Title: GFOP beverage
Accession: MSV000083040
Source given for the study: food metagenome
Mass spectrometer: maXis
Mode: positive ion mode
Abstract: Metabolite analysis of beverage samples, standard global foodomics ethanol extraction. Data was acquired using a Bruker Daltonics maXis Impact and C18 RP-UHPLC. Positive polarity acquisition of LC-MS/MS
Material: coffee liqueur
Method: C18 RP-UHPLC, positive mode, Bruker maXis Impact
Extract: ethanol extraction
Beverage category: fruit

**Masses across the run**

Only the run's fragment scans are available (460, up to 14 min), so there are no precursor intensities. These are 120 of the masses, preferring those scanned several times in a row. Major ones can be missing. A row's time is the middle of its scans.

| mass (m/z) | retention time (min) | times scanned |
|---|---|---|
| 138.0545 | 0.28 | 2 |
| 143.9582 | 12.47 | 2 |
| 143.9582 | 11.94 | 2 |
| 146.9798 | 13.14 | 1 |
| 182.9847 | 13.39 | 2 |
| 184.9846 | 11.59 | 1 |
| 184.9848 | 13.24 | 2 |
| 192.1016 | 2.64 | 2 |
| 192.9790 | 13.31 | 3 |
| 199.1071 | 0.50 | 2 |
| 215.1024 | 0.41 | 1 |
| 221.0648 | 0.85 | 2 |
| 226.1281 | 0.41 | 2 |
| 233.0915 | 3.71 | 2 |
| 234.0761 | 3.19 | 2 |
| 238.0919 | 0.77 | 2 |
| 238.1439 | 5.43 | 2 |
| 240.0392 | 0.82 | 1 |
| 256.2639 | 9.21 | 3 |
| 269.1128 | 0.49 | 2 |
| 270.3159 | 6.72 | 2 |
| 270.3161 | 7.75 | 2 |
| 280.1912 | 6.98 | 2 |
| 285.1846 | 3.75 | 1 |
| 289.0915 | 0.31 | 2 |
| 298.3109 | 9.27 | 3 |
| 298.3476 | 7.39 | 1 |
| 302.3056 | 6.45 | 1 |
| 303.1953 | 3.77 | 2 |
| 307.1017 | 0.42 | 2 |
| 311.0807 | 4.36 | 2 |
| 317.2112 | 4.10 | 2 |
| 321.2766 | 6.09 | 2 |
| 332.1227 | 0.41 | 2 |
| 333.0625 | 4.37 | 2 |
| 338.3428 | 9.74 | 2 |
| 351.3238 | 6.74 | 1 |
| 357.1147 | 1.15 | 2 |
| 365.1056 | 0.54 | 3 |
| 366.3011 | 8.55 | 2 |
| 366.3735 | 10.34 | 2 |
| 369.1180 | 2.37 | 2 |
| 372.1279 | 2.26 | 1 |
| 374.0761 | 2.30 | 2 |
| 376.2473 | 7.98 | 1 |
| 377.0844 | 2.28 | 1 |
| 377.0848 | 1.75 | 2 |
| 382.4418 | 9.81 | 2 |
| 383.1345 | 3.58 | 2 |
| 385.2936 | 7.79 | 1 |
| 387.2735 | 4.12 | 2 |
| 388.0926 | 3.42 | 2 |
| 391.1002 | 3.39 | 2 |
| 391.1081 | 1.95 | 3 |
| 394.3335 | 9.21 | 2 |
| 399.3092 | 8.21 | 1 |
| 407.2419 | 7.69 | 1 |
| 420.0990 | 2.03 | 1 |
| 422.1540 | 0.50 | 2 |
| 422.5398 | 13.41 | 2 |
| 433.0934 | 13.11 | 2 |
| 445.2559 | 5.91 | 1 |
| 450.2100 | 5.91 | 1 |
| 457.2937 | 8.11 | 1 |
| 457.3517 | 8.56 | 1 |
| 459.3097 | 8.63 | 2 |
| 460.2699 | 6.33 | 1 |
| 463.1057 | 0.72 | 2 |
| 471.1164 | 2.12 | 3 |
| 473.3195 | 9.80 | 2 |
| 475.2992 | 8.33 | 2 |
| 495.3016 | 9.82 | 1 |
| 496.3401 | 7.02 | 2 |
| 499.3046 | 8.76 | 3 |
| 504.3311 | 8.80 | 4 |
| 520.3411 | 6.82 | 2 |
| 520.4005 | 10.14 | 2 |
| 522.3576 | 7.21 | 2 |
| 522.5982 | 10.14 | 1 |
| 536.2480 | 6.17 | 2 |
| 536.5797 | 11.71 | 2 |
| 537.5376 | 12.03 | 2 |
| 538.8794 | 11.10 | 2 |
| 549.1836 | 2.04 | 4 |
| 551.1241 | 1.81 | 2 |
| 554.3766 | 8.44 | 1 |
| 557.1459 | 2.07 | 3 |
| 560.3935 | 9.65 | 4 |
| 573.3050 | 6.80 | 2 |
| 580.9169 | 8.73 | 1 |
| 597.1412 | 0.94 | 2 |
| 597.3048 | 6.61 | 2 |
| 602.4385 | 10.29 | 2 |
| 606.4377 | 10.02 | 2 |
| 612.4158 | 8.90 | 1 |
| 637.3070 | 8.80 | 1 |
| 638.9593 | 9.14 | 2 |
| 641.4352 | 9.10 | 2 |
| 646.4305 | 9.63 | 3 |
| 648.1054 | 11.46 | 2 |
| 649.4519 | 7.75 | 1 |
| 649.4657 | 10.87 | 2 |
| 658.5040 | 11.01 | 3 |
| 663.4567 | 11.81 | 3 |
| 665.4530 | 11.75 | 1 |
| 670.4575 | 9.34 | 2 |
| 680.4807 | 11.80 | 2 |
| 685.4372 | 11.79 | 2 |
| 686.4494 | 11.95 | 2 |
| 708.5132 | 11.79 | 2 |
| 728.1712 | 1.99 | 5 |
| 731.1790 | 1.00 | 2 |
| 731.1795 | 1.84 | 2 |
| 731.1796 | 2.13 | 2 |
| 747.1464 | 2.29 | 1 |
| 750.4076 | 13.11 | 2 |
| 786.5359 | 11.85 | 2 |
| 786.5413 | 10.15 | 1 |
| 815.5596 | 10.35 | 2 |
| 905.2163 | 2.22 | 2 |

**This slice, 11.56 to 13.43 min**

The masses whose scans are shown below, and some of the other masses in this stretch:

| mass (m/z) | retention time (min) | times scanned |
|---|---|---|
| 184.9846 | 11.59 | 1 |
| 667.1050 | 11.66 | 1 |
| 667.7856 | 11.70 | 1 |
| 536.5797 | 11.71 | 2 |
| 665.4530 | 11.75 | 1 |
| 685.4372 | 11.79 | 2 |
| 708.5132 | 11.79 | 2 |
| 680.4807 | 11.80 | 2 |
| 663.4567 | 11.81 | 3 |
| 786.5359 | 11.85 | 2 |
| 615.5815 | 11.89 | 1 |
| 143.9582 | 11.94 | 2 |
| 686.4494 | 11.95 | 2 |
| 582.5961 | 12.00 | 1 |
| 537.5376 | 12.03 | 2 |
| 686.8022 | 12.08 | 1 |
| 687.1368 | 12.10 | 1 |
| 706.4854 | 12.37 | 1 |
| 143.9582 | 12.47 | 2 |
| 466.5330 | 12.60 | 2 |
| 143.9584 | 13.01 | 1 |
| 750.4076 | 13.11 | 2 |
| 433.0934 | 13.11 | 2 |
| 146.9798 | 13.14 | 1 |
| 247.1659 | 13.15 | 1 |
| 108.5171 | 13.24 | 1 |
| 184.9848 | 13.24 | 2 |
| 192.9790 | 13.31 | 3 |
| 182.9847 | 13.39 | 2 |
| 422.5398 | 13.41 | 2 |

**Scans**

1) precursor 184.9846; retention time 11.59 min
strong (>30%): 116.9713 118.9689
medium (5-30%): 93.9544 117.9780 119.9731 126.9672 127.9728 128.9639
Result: Likely inorganic or metal-containing ion.

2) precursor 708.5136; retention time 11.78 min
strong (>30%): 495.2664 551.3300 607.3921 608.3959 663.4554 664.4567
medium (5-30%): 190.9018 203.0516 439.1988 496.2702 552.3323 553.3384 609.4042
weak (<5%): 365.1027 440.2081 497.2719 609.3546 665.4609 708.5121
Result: Formula candidates: C37H75NO9P+, score 0.14. Losses from the precursor: C2H7N to 663.4554.

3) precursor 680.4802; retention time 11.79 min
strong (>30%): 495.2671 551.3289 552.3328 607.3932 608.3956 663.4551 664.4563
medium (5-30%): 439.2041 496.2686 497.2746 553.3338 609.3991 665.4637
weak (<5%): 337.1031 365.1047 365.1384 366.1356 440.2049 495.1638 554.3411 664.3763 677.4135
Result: [M+NH4]+ of C42H63O4P, probably Tris(2,4-di-tert-butylphenyl)phosphate, CC(C)(C)c1ccc(OP(=O)(Oc2ccc(C(C)(C)C)cc2C(C)(C)C)Oc2ccc(C(C)(C)C)cc2C(C)(C)C)c(C(C)(C)C)c1.
Ranked candidates for C42H63O4P [M+NH4]+: 0.80 Tris(2,4-di-tert-butylphenyl)phosphate, CC(C)(C)c1ccc(OP(=O)(Oc2ccc(C(C)(C)C)cc2C(C)(C)C)Oc2ccc(C(C)(C)C)cc2C(C)(C)C)c(C(C)(C)C)c1 | 0.20 not listed
Peak formulas, by exact mass: 439.2041: C26H32O4P+ | 495.2671: C30H40O4P+ loss of C12H27N | 551.3289: C34H48O4P+ loss of C8H19N | 607.3932: C38H56O4P+ loss of C4H11N | 663.4551: C42H64O4P+ loss of NH3

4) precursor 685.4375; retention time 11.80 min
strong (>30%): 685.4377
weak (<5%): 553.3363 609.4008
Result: Appears at about the same time as scan 3, and the two masses fit one molecule, C42H63O4P, as [M+NH4]+ there and [M+Na]+ here. [M+Na]+ of C42H63O4P, probably Tris(2,4-di-tert-butylphenyl)phosphate, CC(C)(C)c1ccc(OP(=O)(Oc2ccc(C(C)(C)C)cc2C(C)(C)C)Oc2ccc(C(C)(C)C)cc2C(C)(C)C)c(C(C)(C)C)c1. This ion alone may not settle the call.
Peak formulas, by exact mass: 553.3363: C32H51NaO4P+ loss of C10H12 | 685.4377: C42H63NaO4P+ precursor

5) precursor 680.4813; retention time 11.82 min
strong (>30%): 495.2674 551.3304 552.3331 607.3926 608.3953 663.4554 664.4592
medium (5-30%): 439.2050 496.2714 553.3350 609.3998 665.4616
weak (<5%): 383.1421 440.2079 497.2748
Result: [M+NH4]+ of C42H63O4P, probably Tris(2,4-di-tert-butylphenyl)phosphate, CC(C)(C)c1ccc(OP(=O)(Oc2ccc(C(C)(C)C)cc2C(C)(C)C)Oc2ccc(C(C)(C)C)cc2C(C)(C)C)c(C(C)(C)C)c1.
Ranked candidates for C42H63O4P [M+NH4]+: 0.80 Tris(2,4-di-tert-butylphenyl)phosphate, CC(C)(C)c1ccc(OP(=O)(Oc2ccc(C(C)(C)C)cc2C(C)(C)C)Oc2ccc(C(C)(C)C)cc2C(C)(C)C)c(C(C)(C)C)c1 | 0.20 not listed
Peak formulas, by exact mass: 439.2050: C26H32O4P+ | 495.2674: C30H40O4P+ loss of C12H27N | 551.3304: C34H48O4P+ loss of C8H19N | 607.3926: C38H56O4P+ loss of C4H11N | 663.4554: C42H64O4P+ loss of NH3

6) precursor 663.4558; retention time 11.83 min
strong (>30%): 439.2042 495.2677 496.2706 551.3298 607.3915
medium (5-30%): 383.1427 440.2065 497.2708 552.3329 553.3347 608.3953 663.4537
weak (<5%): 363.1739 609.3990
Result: Comes out with scan 3, and the two masses fit one molecule, C42H63O4P, as [M+NH4]+ there and [M+H]+ here. Putatively Tris(2,4-di-tert-butylphenyl)phosphate (C42H63O4P, [M+H]+): CC(C)(C)c1ccc(OP(=O)(Oc2ccc(C(C)(C)C)cc2C(C)(C)C)Oc2ccc(C(C)(C)C)cc2C(C)(C)C)c(C(C)(C)C)c1.
Peak formulas, by exact mass: 383.1427: C22H24O4P+ | 439.2042: C26H32O4P+ | 495.2677: C30H40O4P+ loss of C12H24 | 551.3298: C34H48O4P+ loss of C8H16 | 607.3915: C38H56O4P+ loss of C4H8 | 663.4537: C42H64O4P+ precursor

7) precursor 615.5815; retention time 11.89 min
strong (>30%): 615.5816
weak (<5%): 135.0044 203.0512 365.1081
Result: Composition C38H76N2NaO2+; not identified further. This ion alone may not settle the call.

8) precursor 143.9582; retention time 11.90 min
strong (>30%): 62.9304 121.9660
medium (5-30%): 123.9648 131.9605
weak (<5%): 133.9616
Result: Likely inorganic or metal-containing ion.

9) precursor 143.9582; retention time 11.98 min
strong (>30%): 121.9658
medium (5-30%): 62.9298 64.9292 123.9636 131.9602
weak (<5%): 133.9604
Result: Likely inorganic or metal-containing ion.

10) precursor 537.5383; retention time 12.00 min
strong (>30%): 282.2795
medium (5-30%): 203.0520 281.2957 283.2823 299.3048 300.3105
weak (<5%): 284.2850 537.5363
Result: [M+H]+ of C34H68N2O2; a weak lead is N-[2-(hexadecanoylamino)ethyl]hexadecanamide, CCCCCCCCCCCCCCCC(=O)NCCNC(=O)CCCCCCCCCCCCCCC or something close to it. Likely class: Fatty Acyls.
Peak formulas, by exact mass: 281.2957: C18H37N2+ | 282.2795: C18H36NO+ | 299.3048: C18H39N2O+ | 537.5363: C34H69N2O2+ precursor

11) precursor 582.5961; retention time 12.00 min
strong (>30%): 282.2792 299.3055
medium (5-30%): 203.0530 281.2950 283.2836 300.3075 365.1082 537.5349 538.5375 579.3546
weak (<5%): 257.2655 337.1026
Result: Likely N-[2-(hexadecanoylamino)ethyl]octadecanamide, CCCCCCCCCCCCCCCCCC(=O)NCCNC(=O)CCCCCCCCCCCCCCC or a close isomer (C36H72N2O2, [M+NH4]+).
Peak formulas, by exact mass: 281.2950: C18H37N2+ | 282.2792: C18H36NO+ | 299.3055: C18H39N2O+ | 537.5349: C34H69N2O2+ loss of C2H7N

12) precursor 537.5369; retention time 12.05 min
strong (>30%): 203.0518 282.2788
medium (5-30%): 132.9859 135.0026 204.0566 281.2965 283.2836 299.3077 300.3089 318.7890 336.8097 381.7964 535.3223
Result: Best ion formula, uncertain: C34H69N2O2+.
Ranked candidates for C34H68N2O2 [M+H]+: 0.29 N-[2-(hexadecanoylamino)ethyl]hexadecanamide, CCCCCCCCCCCCCCCC(=O)NCCNC(=O)CCCCCCCCCCCCCCC | 0.71 not listed
Peak formulas, by exact mass: 281.2965: C18H37N2+ | 282.2788: C18H36NO+ | 299.3077: C18H39N2O+

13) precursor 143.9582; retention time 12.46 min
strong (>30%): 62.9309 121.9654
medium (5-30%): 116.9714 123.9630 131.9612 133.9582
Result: Likely inorganic or metal-containing ion.

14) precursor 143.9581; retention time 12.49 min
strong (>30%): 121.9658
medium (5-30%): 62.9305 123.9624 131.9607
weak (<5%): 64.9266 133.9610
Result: Likely inorganic or metal-containing ion.

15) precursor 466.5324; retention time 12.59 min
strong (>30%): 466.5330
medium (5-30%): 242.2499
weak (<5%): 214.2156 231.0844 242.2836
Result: Composition C32H68N+; not identified further. This scan alone may not settle the call.

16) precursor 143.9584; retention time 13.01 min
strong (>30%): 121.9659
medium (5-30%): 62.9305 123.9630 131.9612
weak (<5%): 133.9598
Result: Likely inorganic or metal-containing ion.

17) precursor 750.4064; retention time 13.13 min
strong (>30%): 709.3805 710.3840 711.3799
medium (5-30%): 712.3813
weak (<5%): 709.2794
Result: Formula candidates: C39H60NO13+, score 0.12.

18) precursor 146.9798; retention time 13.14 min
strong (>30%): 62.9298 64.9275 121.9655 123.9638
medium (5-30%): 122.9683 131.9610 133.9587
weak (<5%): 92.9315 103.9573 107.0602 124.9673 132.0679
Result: Likely inorganic or metal-containing ion.

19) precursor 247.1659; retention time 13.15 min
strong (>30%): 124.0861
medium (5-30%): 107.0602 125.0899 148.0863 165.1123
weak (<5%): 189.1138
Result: Best ion formula, uncertain: C12H19N6+.
Peak formulas, by exact mass: 107.0602: C6H7N2+ loss of C6H12N4 | 124.0861: C6H10N3+ loss of C6H9N3 | 148.0863: C8H10N3+ loss of C4H9N3 | 165.1123: C8H13N4+ loss of C4H6N2 | 189.1138: C10H13N4+ loss of C2H6N2

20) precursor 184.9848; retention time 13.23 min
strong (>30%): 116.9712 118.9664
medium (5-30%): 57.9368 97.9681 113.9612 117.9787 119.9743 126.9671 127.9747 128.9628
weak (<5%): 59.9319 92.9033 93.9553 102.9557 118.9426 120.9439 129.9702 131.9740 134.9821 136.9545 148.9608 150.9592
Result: Likely inorganic or metal-containing ion.

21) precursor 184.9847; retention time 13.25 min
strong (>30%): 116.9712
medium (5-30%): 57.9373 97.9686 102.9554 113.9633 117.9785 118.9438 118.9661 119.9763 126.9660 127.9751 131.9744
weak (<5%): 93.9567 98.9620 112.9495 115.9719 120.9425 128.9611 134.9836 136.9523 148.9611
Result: Likely inorganic or metal-containing ion.

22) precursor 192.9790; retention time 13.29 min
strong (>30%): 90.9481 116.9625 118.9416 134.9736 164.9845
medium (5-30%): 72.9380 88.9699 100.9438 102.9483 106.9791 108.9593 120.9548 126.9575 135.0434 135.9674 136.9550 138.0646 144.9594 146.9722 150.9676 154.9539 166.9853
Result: Likely inorganic or metal-containing ion.

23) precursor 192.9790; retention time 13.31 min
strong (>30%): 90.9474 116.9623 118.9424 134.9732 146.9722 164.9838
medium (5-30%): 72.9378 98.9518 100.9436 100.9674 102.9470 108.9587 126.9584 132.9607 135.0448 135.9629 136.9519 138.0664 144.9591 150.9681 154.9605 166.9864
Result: Likely inorganic or metal-containing ion.

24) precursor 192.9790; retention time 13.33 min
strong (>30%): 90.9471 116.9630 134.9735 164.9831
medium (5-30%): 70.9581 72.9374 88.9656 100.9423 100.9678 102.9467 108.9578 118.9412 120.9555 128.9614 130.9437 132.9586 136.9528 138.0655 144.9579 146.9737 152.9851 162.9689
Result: Likely inorganic or metal-containing ion.

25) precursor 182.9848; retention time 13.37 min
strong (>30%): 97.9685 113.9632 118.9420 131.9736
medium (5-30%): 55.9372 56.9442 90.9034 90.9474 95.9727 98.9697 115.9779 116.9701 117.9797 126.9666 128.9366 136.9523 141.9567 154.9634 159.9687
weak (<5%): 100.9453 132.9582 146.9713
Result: Likely inorganic or metal-containing ion.

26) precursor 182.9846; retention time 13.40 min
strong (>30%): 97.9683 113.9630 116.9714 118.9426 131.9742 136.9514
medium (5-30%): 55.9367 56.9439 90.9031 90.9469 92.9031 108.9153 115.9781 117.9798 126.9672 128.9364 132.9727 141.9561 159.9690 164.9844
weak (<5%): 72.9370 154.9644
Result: Likely inorganic or metal-containing ion.

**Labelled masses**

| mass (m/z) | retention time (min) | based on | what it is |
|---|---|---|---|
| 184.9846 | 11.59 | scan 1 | probably an inorganic or metal-containing ion |
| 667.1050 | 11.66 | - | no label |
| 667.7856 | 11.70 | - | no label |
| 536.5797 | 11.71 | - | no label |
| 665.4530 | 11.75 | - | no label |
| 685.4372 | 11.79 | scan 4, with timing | probably [M+Na]+ of the molecule that gives 663.4567 (putatively Tris(2,4-di-tert-butylphenyl)phosphate), usually a lab contaminant |
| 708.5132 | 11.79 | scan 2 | no label |
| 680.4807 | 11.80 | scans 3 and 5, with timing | probably [M+NH4]+ of the molecule that gives 663.4567 (putatively Tris(2,4-di-tert-butylphenyl)phosphate), usually a lab contaminant |
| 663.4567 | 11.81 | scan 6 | putatively Tris(2,4-di-tert-butylphenyl)phosphate, C42H63O4P [M+H]+, usually a lab contaminant |
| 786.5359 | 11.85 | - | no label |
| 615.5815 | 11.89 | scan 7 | probably C38H76N2NaO2+ |
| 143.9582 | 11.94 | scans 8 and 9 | probably an inorganic or metal-containing ion |
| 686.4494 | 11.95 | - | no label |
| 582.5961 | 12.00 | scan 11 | likely N-[2-(hexadecanoylamino)ethyl]octadecanamide or an isomer, C36H72N2O2 [M+NH4]+, usually a lab contaminant |
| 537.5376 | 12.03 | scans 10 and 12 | tentatively N-[2-(hexadecanoylamino)ethyl]hexadecanamide or an isomer, C34H68N2O2 [M+H]+, usually a lab contaminant |
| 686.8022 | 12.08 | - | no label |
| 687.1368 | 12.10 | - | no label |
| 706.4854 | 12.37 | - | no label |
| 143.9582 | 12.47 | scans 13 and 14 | probably an inorganic or metal-containing ion |
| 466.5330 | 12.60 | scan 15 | probably C32H68N+ |
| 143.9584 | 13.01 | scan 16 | probably an inorganic or metal-containing ion |
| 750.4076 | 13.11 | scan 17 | no label |
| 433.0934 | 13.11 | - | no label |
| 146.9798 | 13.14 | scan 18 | probably an inorganic or metal-containing ion |
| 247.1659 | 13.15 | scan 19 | tentatively C12H19N6+ |
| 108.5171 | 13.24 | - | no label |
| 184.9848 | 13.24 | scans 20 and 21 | probably an inorganic or metal-containing ion |
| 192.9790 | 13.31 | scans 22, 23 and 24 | probably an inorganic or metal-containing ion |
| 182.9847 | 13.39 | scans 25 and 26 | probably an inorganic or metal-containing ion |
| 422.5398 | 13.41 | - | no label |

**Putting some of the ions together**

- At 11.81 min, 3 masses probably come from one molecule, putatively Tris(2,4-di-tert-butylphenyl)phosphate (C42H63O4P), usually a lab contaminant: 663.4567 [M+H]+, 685.4372 [M+Na]+ and 680.4807 [M+NH4]+.